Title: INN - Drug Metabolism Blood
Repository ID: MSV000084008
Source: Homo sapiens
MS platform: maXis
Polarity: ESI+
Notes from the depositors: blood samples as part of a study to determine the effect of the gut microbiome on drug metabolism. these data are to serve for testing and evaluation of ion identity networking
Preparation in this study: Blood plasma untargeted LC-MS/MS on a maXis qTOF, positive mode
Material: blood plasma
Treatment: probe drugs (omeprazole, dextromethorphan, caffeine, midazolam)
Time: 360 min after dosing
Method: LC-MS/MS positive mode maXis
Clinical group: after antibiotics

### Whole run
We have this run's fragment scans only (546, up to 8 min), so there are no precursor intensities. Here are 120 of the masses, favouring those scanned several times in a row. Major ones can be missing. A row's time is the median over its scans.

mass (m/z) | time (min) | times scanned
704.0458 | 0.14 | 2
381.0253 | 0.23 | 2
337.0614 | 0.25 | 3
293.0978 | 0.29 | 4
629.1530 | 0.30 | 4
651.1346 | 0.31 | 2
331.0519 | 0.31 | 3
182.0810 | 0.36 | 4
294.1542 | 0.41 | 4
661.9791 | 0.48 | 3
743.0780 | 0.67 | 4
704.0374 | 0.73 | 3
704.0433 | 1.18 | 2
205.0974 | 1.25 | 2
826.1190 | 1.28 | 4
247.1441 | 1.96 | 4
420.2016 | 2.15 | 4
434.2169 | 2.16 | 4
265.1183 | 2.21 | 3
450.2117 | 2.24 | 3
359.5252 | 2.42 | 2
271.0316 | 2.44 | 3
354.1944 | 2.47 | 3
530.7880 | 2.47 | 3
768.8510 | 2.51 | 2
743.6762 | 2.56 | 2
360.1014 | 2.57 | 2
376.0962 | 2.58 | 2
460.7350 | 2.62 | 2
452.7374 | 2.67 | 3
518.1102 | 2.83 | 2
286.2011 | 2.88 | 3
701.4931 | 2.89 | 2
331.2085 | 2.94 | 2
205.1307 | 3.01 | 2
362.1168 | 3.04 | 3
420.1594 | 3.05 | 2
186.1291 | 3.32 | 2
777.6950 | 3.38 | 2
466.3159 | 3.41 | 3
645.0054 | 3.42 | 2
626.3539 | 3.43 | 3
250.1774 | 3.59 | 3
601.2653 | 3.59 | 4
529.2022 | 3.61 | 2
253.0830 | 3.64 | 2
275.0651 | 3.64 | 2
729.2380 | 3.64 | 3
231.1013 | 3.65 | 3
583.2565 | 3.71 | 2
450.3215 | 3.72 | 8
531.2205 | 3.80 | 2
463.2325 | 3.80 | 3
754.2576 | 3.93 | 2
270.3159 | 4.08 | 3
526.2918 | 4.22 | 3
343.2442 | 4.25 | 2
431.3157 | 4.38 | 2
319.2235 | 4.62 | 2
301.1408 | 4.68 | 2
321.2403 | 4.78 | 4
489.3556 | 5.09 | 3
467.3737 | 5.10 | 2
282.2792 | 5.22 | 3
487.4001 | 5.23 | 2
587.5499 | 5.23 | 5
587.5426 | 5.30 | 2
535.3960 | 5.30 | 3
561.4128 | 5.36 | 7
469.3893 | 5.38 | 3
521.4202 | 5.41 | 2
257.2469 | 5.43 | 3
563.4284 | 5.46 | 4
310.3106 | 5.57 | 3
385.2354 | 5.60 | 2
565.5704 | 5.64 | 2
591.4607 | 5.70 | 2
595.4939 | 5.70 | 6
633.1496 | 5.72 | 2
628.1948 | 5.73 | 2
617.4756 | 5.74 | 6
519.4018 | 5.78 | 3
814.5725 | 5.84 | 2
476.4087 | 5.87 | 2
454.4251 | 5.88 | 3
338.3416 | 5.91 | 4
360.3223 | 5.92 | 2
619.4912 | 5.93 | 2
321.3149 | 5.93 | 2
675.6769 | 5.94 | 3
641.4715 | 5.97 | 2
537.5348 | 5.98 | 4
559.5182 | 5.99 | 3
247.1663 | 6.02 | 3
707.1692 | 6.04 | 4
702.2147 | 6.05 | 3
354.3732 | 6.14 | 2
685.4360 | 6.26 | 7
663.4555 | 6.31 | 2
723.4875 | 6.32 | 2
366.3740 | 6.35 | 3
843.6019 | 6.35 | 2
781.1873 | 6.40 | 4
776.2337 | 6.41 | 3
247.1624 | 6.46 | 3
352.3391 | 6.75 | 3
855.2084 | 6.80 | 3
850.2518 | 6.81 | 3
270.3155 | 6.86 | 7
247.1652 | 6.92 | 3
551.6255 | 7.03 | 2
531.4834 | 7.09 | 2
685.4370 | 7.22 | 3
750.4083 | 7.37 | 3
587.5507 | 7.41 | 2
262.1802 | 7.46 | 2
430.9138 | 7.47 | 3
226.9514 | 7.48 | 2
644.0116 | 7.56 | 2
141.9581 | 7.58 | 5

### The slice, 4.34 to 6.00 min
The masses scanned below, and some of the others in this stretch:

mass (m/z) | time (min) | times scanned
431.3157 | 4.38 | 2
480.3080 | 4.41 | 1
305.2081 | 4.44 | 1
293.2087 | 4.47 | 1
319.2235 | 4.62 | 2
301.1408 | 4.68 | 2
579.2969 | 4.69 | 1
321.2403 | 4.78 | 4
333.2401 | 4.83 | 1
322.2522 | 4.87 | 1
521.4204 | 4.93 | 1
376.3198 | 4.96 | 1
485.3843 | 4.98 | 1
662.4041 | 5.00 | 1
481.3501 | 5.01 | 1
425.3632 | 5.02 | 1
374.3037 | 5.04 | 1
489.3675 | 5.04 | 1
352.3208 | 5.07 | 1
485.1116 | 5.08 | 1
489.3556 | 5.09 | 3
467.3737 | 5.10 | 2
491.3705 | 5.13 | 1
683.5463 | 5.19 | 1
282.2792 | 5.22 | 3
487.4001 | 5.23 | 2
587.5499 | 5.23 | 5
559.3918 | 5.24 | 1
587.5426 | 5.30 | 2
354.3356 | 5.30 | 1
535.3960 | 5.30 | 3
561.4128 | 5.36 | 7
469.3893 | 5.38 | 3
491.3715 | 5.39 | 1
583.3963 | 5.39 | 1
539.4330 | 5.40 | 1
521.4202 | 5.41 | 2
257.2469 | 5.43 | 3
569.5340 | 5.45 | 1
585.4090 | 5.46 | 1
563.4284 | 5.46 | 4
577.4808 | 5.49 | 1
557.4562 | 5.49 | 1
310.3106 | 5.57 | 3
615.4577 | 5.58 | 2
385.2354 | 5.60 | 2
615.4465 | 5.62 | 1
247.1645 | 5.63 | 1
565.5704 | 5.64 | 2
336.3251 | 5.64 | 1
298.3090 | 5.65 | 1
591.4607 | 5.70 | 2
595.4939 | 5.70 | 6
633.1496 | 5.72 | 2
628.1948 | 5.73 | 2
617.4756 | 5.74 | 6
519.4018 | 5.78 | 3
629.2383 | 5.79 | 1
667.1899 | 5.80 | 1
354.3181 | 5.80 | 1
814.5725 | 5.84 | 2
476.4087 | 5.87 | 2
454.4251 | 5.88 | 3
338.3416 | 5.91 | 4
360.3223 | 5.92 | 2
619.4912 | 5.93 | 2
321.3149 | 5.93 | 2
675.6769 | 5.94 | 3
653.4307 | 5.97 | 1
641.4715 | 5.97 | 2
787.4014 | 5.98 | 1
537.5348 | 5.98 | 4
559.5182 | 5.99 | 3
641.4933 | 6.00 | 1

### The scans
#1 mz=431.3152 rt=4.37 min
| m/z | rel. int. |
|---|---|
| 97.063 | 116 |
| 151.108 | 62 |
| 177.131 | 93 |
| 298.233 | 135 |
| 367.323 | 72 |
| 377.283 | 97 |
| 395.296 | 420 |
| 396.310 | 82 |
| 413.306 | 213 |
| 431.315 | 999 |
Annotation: Tentative composition C27H43O4+.
Assigned peaks: 431.315: precursor; 413.306: C27H41O3+; 395.296: C27H39O2+; 377.283: C27H37O+; 97.063: C6H9O+

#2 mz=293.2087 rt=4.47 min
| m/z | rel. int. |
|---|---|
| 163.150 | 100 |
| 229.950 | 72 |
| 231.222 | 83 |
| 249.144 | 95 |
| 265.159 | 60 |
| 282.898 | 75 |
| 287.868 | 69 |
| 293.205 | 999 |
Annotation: Tentative composition C16H30NaO3+. Another ion of the same compound would help confirm this.

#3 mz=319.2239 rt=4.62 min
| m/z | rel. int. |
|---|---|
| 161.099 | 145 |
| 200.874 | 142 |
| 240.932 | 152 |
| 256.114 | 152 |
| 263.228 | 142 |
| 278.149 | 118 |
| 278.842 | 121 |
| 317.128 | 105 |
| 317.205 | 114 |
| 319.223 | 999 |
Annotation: Tentative composition C20H31O3+. A better scan would help confirm this. Some main peaks are unassigned, so the spectrum may be mixed.

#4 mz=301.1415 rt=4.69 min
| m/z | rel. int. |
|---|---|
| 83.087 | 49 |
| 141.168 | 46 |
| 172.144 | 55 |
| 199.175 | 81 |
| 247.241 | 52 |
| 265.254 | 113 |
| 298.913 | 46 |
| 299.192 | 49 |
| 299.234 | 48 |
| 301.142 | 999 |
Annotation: Tentative composition C16H22NaO4+. A better scan would help confirm this.

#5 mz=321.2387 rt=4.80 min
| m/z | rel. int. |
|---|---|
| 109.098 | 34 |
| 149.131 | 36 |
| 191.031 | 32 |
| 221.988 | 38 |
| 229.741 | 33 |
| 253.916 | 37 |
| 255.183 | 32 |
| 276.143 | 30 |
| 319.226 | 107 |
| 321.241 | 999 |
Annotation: Tentative composition C20H33O3+. A better scan would help confirm this.

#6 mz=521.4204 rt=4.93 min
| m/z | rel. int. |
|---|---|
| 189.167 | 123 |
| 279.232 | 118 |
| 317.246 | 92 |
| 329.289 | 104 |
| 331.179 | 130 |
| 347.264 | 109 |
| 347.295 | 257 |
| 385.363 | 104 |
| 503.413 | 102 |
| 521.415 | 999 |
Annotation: Tentative composition C32H57O5+.

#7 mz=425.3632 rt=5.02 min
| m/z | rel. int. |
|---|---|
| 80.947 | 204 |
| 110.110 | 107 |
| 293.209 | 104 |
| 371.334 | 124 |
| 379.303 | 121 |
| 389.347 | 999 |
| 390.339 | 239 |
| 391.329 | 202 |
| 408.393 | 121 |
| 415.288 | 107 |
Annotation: Ion formula C26H49O4+; adduct and structure open. A better scan would help confirm this.

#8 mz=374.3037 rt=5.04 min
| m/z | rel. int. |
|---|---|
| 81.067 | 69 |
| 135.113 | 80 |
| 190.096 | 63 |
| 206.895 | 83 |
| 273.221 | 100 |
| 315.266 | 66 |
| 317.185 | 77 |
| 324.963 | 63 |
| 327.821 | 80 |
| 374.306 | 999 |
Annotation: Tentative composition C22H41NNaO2+. Another ion of the same compound would help confirm this.

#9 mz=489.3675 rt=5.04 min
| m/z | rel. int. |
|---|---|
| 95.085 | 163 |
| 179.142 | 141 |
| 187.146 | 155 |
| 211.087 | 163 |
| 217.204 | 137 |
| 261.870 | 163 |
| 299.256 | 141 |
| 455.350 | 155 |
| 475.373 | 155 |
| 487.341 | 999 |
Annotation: Unassigned.

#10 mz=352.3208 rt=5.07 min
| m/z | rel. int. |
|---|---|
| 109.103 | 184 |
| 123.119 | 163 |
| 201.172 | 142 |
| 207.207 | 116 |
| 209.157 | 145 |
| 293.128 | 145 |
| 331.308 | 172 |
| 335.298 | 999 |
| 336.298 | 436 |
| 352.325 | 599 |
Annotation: Small ions: 109.103 C8H13+.

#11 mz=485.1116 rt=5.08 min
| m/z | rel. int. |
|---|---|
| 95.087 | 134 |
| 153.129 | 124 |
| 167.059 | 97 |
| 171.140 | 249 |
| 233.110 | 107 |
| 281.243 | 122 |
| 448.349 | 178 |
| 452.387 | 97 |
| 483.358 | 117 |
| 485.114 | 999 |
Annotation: Tentative composition C23H21F3N2NaO3S+. Another ion of the same compound would help confirm this.

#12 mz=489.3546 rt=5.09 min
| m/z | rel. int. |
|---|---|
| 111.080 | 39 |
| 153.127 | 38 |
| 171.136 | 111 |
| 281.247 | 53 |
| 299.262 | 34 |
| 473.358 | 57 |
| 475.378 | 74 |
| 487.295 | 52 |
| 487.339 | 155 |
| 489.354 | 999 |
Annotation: Ion formula C30H49O5+; adduct and structure open. A better scan would help confirm this.

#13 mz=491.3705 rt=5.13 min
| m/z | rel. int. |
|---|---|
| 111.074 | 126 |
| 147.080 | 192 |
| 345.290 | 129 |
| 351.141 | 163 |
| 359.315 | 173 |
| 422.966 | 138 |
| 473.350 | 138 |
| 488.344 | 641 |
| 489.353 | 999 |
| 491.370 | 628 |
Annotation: Tentative composition C30H51O5+. A better scan would help confirm this.

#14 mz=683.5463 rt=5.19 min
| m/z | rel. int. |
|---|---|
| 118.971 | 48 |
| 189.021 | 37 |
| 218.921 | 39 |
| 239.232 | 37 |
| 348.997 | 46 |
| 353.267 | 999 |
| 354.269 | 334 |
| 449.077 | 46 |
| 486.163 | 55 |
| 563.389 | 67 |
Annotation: Tentative composition C38H76NaO8+. A better scan would help confirm this.

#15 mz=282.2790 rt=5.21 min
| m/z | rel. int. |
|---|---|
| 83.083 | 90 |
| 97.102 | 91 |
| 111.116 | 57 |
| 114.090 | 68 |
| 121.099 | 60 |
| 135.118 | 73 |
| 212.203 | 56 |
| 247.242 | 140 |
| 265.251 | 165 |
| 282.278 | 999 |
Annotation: Probably FA 18:1 amide, C18H35NO, as [M+H]+.
Assigned peaks: 282.278: precursor; 265.251: C18H33O+; 247.242: C18H31+; 212.203: C13H26NO+; 135.118: C10H15+; 114.090: C6H12NO+; 111.116: C8H15+; 97.102: C7H13+

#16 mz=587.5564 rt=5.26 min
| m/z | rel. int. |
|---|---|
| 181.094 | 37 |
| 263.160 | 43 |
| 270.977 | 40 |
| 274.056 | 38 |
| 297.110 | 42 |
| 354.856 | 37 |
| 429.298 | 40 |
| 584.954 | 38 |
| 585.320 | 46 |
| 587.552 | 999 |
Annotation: Tentative composition C36H72N2NaO2+. Another ion of the same compound would help confirm this.

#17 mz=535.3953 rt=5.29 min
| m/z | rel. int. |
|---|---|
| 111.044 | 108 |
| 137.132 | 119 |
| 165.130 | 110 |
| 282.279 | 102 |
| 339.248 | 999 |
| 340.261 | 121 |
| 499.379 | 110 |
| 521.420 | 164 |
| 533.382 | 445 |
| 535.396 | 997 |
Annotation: Tentative composition C32H55O6+. A better scan would help confirm this.

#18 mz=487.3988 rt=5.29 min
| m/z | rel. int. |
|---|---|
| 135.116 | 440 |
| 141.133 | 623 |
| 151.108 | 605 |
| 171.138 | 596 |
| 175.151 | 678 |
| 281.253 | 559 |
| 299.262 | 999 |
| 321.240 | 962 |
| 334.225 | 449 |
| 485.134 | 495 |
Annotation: Ion formula C28H55O6+; adduct and structure open. A better scan would help confirm this. Some main peaks are unassigned, so the spectrum may be mixed.

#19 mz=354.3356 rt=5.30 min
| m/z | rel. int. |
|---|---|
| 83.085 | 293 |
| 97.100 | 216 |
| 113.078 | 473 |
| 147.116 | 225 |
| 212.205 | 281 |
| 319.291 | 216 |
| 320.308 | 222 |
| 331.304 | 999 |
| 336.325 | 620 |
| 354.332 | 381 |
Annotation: Ion formula C22H44NO2+; adduct and structure open. A better scan would help confirm this. Some main peaks are unassigned, so the spectrum may be mixed.

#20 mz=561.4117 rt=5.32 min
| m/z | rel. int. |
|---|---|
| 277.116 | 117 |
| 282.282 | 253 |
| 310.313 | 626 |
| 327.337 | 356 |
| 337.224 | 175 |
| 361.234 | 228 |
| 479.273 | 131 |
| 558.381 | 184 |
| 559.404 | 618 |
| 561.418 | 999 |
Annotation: Tentative composition C32H58NaO6+. A better scan would help confirm this. Some main peaks are unassigned, so the spectrum may be mixed.

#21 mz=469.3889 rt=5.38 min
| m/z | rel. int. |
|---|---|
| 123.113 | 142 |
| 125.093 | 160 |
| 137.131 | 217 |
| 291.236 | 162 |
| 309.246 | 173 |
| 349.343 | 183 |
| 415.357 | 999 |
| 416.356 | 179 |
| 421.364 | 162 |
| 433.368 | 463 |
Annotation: Tentative composition C28H53O5+.
Assigned peaks: 433.368: C28H49O3+; 421.364: C27H49O3+; 415.357: C28H47O2+; 349.343: C24H45O+; 137.131: C10H17+

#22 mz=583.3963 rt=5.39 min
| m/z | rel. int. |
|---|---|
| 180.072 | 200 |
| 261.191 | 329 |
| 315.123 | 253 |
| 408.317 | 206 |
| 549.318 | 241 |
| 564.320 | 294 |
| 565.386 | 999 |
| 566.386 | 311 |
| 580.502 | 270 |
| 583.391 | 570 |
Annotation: Ranked ion formulas (unconfirmed): C31H55N2O8+, score 0.19. Losses from the precursor: H2O to 565.386.

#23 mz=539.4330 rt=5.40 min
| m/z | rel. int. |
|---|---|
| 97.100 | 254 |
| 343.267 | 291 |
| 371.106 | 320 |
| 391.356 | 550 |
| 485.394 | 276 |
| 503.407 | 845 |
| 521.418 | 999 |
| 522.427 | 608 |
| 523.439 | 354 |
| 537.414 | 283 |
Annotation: Tentative composition C32H59O6+. A better scan would help confirm this.
Assigned peaks: 521.418: C32H57O5+; 503.407: C32H55O4+; 485.394: C32H53O3+; 391.356: C26H47O2+; 97.100: C7H13+

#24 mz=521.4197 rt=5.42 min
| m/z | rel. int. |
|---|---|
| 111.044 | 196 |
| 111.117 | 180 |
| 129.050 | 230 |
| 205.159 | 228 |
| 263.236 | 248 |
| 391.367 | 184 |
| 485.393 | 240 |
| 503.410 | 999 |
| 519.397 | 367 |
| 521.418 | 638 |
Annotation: Tentative composition C32H57O5+. A better scan would help confirm this.
Assigned peaks: 521.418: precursor; 503.410: C32H55O4+; 485.393: C32H53O3+; 263.236: C18H31O+; 205.159: C14H21O+; 111.117: C8H15+; 111.044: C6H7O2+

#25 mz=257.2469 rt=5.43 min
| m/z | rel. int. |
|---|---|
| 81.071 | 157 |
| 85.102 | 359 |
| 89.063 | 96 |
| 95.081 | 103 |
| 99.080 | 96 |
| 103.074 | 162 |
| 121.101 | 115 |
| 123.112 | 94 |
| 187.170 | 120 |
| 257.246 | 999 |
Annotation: Ion C16H33O2+, likely [M+H]+ of C16H32O2; structure open. Class: Fatty Acyls.
Assigned peaks: 257.246: precursor; 187.170: C11H23O2+; 121.101: C9H13+; 103.074: C5H11O2+; 99.080: C6H11O+; 85.102: C6H13+; 81.071: C6H9+
Structure candidates for C16H32O2 [M+H]+, most likely first: Methyl pentadecanoate, CCCCCCCCCCCCCCC(=O)OC (11%); Palmitic acid, CCCCCCCCCCCCCCCC(=O)O (6%); not listed (83%)

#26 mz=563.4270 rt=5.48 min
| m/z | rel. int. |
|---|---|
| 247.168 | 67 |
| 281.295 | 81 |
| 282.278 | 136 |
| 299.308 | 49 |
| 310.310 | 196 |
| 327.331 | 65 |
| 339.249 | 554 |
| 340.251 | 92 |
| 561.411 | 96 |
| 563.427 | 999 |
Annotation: Tentative composition C32H60NaO6+. A better scan would help confirm this.

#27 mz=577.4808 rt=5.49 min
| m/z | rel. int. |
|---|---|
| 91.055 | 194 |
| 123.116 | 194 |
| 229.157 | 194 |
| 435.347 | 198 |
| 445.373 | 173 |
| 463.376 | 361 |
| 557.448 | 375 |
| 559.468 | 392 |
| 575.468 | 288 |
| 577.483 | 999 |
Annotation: Ion formula C36H65O5+; adduct and structure open. A better scan would help confirm this.

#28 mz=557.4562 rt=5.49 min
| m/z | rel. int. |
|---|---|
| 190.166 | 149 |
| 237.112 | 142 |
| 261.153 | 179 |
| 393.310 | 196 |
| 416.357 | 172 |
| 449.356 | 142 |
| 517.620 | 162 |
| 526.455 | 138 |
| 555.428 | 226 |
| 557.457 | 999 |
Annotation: Ion formula C36H61O4+; adduct and structure open. A better scan would help confirm this. Some main peaks are unassigned, so the spectrum may be mixed.

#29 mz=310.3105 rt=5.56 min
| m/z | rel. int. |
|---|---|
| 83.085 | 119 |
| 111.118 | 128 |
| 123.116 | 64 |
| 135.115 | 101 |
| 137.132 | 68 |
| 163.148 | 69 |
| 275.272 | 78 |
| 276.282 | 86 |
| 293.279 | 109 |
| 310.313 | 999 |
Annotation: Tentatively the lipid FA 20:1 amide (C20H39NO, [M+H]+).
Assigned peaks: 310.313: precursor; 275.272: C20H35+; 163.148: C12H19+; 137.132: C10H17+; 123.116: C9H15+; 111.118: C8H15+; 83.085: C6H11+

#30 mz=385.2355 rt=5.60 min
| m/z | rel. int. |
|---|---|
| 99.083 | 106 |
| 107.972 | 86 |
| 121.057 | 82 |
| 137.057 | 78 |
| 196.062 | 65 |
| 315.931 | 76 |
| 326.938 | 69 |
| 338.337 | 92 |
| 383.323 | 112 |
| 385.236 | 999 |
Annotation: Tentative composition C22H34NaO4+. A better scan would help confirm this.

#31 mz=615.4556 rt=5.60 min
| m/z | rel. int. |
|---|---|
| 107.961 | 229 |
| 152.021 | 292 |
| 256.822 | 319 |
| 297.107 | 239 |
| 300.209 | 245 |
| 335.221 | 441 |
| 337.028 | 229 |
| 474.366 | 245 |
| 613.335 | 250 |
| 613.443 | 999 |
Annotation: Tentative composition C36H64NaO6+. A better scan would help confirm this.

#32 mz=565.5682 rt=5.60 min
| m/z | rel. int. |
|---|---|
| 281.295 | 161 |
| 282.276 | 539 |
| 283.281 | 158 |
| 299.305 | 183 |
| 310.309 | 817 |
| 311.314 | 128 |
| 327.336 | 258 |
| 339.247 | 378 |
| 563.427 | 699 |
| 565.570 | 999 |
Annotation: Tentatively N-[2-(hexadecanoylamino)ethyl]octadecanamide, CCCCCCCCCCCCCCCCCC(=O)NCCNC(=O)CCCCCCCCCCCCCCC or a related isomer (C36H72N2O2, [M+H]+). Class: Fatty Acyls.
Assigned peaks: 565.570: precursor; 327.336: C20H43N2O+; 310.309: C20H40NO+; 299.305: C18H39N2O+; 282.276: C18H36NO+; 281.295: C18H37N2+

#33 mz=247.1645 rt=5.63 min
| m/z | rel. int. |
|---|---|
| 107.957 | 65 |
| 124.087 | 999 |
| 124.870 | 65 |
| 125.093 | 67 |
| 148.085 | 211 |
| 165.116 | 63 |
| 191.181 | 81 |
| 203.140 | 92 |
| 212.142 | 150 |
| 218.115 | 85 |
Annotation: Tentative composition C12H19N6+. A better scan would help confirm this.
Assigned peaks: 148.085: C8H10N3+; 124.087: C6H10N3+

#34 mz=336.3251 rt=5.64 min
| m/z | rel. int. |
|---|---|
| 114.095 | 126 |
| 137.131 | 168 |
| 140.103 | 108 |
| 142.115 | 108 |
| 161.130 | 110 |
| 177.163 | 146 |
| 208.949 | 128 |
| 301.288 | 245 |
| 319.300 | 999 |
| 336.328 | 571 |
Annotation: Tentatively the lipid FA 22:2 amide (C22H41NO, [M+H]+). A better scan would help confirm this.
Assigned peaks: 336.328: precursor; 319.300: C22H39O+; 301.288: C22H37+; 177.163: C13H21+; 161.130: C12H17+; 137.131: C10H17+

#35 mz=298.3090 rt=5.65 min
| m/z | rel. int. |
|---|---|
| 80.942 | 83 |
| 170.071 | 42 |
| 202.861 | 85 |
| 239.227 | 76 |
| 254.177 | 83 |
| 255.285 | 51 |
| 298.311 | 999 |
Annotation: Tentative composition C19H40NO+. A better scan would help confirm this.

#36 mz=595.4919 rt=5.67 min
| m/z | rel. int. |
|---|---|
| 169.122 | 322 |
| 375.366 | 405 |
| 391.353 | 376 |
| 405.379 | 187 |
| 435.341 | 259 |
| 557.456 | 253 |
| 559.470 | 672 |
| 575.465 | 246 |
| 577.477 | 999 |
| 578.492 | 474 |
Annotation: Ion C36H67O6+, likely [M+H]+ of C36H66O6; structure open. A better scan would help confirm this.
Assigned peaks: 577.477: C36H65O5+; 559.470: C36H63O4+; 391.353: C26H47O2+; 169.122: C10H17O2+

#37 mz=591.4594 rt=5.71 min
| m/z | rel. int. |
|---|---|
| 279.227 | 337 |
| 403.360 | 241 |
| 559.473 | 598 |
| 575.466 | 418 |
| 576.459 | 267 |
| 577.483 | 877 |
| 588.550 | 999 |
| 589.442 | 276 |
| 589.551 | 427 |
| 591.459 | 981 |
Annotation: Tentative composition C36H63O6+. A better scan would help confirm this. Some main peaks are unassigned, so the spectrum may be mixed.

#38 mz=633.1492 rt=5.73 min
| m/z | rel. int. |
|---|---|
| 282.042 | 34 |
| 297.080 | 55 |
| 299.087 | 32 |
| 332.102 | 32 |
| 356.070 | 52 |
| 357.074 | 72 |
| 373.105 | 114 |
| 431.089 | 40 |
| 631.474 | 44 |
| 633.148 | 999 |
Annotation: Tentative composition C27H30NaO16+. Another ion of the same compound would help confirm this.
Assigned peaks: 633.148: precursor; 373.105: C21H18NaO5+; 357.074: C20H14NaO5+

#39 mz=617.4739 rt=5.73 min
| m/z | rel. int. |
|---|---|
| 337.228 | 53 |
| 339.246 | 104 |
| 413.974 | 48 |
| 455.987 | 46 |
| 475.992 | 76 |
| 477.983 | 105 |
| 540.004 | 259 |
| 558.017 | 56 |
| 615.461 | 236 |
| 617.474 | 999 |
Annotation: Comes out with scan 36, and the two masses fit one molecule, C36H66O6, as [M+H]+ there and [M+Na]+ here. So this ion is probably C36H66NaO6+.

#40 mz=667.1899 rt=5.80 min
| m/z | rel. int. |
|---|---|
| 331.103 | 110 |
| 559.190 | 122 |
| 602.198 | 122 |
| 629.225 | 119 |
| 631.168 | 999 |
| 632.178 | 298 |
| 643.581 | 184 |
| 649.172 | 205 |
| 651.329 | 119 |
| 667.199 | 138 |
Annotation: Tentative composition C30H35O17+.
Assigned peaks: 649.172: C30H33O16+; 631.168: C30H31O15+; 331.103: C14H19O9+

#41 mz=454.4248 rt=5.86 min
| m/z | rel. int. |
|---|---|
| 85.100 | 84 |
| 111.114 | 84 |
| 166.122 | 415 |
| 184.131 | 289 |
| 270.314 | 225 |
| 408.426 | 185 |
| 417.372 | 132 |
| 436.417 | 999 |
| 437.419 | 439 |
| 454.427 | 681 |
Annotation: Tentatively 10-(octadecylamino)-10-oxodecanoic acid, CCCCCCCCCCCCCCCCCCNC(=O)CCCCCCCCC(=O)O or a related isomer (C28H55NO3, [M+H]+). Class: Fatty Acyls.
Assigned peaks: 454.427: precursor; 436.417: C28H54NO2+; 270.314: C18H40N+; 184.131: C10H18NO2+; 166.122: C10H16NO+; 85.100: C6H13+

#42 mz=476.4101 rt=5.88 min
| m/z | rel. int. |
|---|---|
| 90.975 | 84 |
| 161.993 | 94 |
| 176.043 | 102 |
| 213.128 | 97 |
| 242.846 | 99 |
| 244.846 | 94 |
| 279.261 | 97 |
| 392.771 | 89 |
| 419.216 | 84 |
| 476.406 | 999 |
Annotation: Appears at about the same time as scan 41, and together they fit one molecule, C28H55NO3, as [M+H]+ there and [M+Na]+ here. That would make the ion C28H55NNaO3+.

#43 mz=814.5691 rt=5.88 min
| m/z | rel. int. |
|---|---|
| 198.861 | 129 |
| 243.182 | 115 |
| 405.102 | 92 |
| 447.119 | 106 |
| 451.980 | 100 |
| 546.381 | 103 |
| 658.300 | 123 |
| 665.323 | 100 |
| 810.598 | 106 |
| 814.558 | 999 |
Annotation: Tentative composition C46H82NNaO7P+. Another ion of the same compound would help confirm this.

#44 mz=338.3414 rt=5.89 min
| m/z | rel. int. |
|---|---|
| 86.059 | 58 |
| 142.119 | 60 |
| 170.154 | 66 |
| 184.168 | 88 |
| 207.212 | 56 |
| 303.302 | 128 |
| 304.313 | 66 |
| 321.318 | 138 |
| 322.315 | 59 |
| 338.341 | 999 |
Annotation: Probably FA 22:1 amide, C22H43NO, as [M+H]+.
Assigned peaks: 338.341: precursor; 321.318: C22H41O+; 303.302: C22H39+; 207.212: C15H27+; 184.168: C11H22NO+; 170.154: C10H20NO+; 86.059: C4H8NO+

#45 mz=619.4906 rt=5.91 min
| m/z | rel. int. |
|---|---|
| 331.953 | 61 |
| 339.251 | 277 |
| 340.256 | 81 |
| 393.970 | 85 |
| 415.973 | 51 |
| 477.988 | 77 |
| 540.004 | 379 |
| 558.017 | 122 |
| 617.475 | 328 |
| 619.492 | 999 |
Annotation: Tentative composition C36H68NaO6+. Another ion of the same compound would help confirm this.

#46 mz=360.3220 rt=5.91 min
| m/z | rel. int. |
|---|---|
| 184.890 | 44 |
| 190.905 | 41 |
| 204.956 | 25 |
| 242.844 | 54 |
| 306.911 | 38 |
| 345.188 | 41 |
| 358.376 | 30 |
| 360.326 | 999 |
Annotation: Elutes with scan 44, and the two masses fit one molecule, C22H43NO, as [M+H]+ there and [M+Na]+ here. The ion is then C22H43NNaO+.

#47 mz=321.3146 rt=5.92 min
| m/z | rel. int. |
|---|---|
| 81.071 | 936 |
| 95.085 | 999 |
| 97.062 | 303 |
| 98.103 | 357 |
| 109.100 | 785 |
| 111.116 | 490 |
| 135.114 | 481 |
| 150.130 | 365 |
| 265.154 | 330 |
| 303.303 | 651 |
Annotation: Appears at about the same time as scan 44, and together they fit one molecule, C22H43NO, as [M+H]+ there and [M+H-NH3]+ here. From this scan alone: Ranked ion formulas (unconfirmed): C22H41O+, score 0.93. Assuming C22H41O+: fragments: 303.303 C22H39+, 111.116 C8H15+, 109.100 C8H13+, 95.085 C7H11+, 81.071 C6H9+. Losses from the precursor: H2O to 303.303.

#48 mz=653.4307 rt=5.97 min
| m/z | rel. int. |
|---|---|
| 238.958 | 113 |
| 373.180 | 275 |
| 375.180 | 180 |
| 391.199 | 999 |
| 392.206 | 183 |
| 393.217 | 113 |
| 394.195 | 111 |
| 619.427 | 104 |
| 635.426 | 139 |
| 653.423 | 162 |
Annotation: Ranked ion formulas (unconfirmed): C35H62N2O7P+, score 0.09.

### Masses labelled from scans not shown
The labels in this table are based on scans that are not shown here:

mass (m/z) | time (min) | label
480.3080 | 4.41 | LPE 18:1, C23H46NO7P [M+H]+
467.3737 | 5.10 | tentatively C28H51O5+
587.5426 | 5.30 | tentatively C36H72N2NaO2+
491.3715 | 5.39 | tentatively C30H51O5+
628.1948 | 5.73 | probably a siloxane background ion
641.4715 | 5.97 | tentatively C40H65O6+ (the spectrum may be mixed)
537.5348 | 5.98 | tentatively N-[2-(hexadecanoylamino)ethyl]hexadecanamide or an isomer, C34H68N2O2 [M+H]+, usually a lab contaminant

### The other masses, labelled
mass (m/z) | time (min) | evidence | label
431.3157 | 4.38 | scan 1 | tentatively C27H43O4+
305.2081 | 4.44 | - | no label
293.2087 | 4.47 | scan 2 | tentatively C16H30NaO3+
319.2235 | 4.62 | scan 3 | tentatively C20H31O3+ (the spectrum may be mixed)
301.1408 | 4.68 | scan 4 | tentatively C16H22NaO4+
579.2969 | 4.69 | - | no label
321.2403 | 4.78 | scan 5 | tentatively C20H33O3+
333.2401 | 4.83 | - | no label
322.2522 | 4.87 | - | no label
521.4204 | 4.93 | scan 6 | tentatively C32H57O5+
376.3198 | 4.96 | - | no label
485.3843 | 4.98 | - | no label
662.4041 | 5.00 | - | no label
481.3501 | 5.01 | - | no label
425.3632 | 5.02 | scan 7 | probably C26H49O4+
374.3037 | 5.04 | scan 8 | tentatively C22H41NNaO2+
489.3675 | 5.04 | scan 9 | no label
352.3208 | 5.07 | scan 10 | no label
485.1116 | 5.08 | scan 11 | tentatively C23H21F3N2NaO3S+
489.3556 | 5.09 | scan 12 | probably C30H49O5+
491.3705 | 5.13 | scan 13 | tentatively C30H51O5+
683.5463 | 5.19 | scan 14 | tentatively C38H76NaO8+
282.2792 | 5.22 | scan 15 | likely FA 18:1 amide, C18H35NO [M+H]+, usually a lab contaminant
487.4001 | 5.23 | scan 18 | probably C28H55O6+ (the spectrum may be mixed)
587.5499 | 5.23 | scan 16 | tentatively C36H72N2NaO2+
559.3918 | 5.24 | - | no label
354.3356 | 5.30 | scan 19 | probably C22H44NO2+ (the spectrum may be mixed)
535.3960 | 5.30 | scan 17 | tentatively C32H55O6+
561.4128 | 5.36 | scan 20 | tentatively C32H58NaO6+ (the spectrum may be mixed)
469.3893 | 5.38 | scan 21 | tentatively C28H53O5+
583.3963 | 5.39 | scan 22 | no label
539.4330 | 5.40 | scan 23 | tentatively C32H59O6+
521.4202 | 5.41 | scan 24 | tentatively C32H57O5+
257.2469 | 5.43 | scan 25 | probably C16H32O2 [M+H]+
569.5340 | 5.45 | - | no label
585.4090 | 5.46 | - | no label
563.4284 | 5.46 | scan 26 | tentatively C32H60NaO6+
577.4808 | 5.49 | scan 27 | probably C36H65O5+
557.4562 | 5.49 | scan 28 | probably C36H61O4+ (the spectrum may be mixed)
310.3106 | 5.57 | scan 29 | tentatively FA 20:1 amide, C20H39NO [M+H]+
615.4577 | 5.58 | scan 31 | tentatively C36H64NaO6+
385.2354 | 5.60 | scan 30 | tentatively C22H34NaO4+
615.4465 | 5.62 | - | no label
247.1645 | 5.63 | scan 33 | tentatively C12H19N6+
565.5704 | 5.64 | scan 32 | tentatively N-[2-(hexadecanoylamino)ethyl]octadecanamide or an isomer, C36H72N2O2 [M+H]+, usually a lab contaminant
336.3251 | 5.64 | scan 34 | tentatively FA 22:2 amide, C22H41NO [M+H]+, usually a lab contaminant
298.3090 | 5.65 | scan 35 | tentatively C19H40NO+
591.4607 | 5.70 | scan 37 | tentatively C36H63O6+ (the spectrum may be mixed)
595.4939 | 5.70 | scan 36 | probably C36H66O6 [M+H]+
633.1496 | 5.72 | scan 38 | tentatively C27H30NaO16+
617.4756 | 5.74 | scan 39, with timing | probably [M+Na]+ of the molecule that gives 595.4939 (C36H66O6)
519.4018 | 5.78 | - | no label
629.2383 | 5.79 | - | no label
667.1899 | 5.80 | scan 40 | tentatively C30H35O17+
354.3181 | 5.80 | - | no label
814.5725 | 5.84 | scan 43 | tentatively C46H82NNaO7P+
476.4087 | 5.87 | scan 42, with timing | probably [M+Na]+ of the molecule that gives 454.4251 (tentatively 10-(octadecylamino)-10-oxodecanoic acid or an isomer), usually a lab contaminant
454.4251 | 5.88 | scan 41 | tentatively 10-(octadecylamino)-10-oxodecanoic acid or an isomer, C28H55NO3 [M+H]+, usually a lab contaminant
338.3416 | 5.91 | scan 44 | likely FA 22:1 amide, C22H43NO [M+H]+, usually a lab contaminant
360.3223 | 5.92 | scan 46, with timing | probably [M+Na]+ of the molecule that gives 338.3416 (likely FA 22:1 amide), usually a lab contaminant
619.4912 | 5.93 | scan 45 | tentatively C36H68NaO6+
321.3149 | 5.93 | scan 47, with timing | probably [M+H-NH3]+ of the molecule that gives 338.3416 (likely FA 22:1 amide), usually a lab contaminant
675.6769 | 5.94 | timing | probably [2M+H]+ of the molecule that gives 338.3416 (likely FA 22:1 amide), usually a lab contaminant
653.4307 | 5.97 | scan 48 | no label
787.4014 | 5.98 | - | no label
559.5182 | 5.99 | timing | probably [M+Na]+ of the molecule that gives 537.5348 (tentatively N-[2-(hexadecanoylamino)ethyl]hexadecanamide or an isomer), usually a lab contaminant
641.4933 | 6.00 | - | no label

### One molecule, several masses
- At 5.70 min, 2 masses probably come from one molecule, C36H66O6: 595.4939 [M+H]+ and 617.4756 [M+Na]+.
- At 5.88 min, 2 masses probably come from one molecule, tentatively 10-(octadecylamino)-10-oxodecanoic acid or an isomer (C28H55NO3), usually a lab contaminant: 454.4251 [M+H]+ and 476.4087 [M+Na]+.
- At 5.91 min, 4 masses probably come from one molecule, likely FA 22:1 amide (C22H43NO), usually a lab contaminant: 338.3416 [M+H]+, 360.3223 [M+Na]+, 675.6769 [2M+H]+ and 321.3149 [M+H-NH3]+.
- At 5.98 min, 2 masses probably come from one molecule, tentatively N-[2-(hexadecanoylamino)ethyl]hexadecanamide or an isomer (C34H68N2O2), usually a lab contaminant: 537.5348 [M+H]+ and 559.5182 [M+Na]+.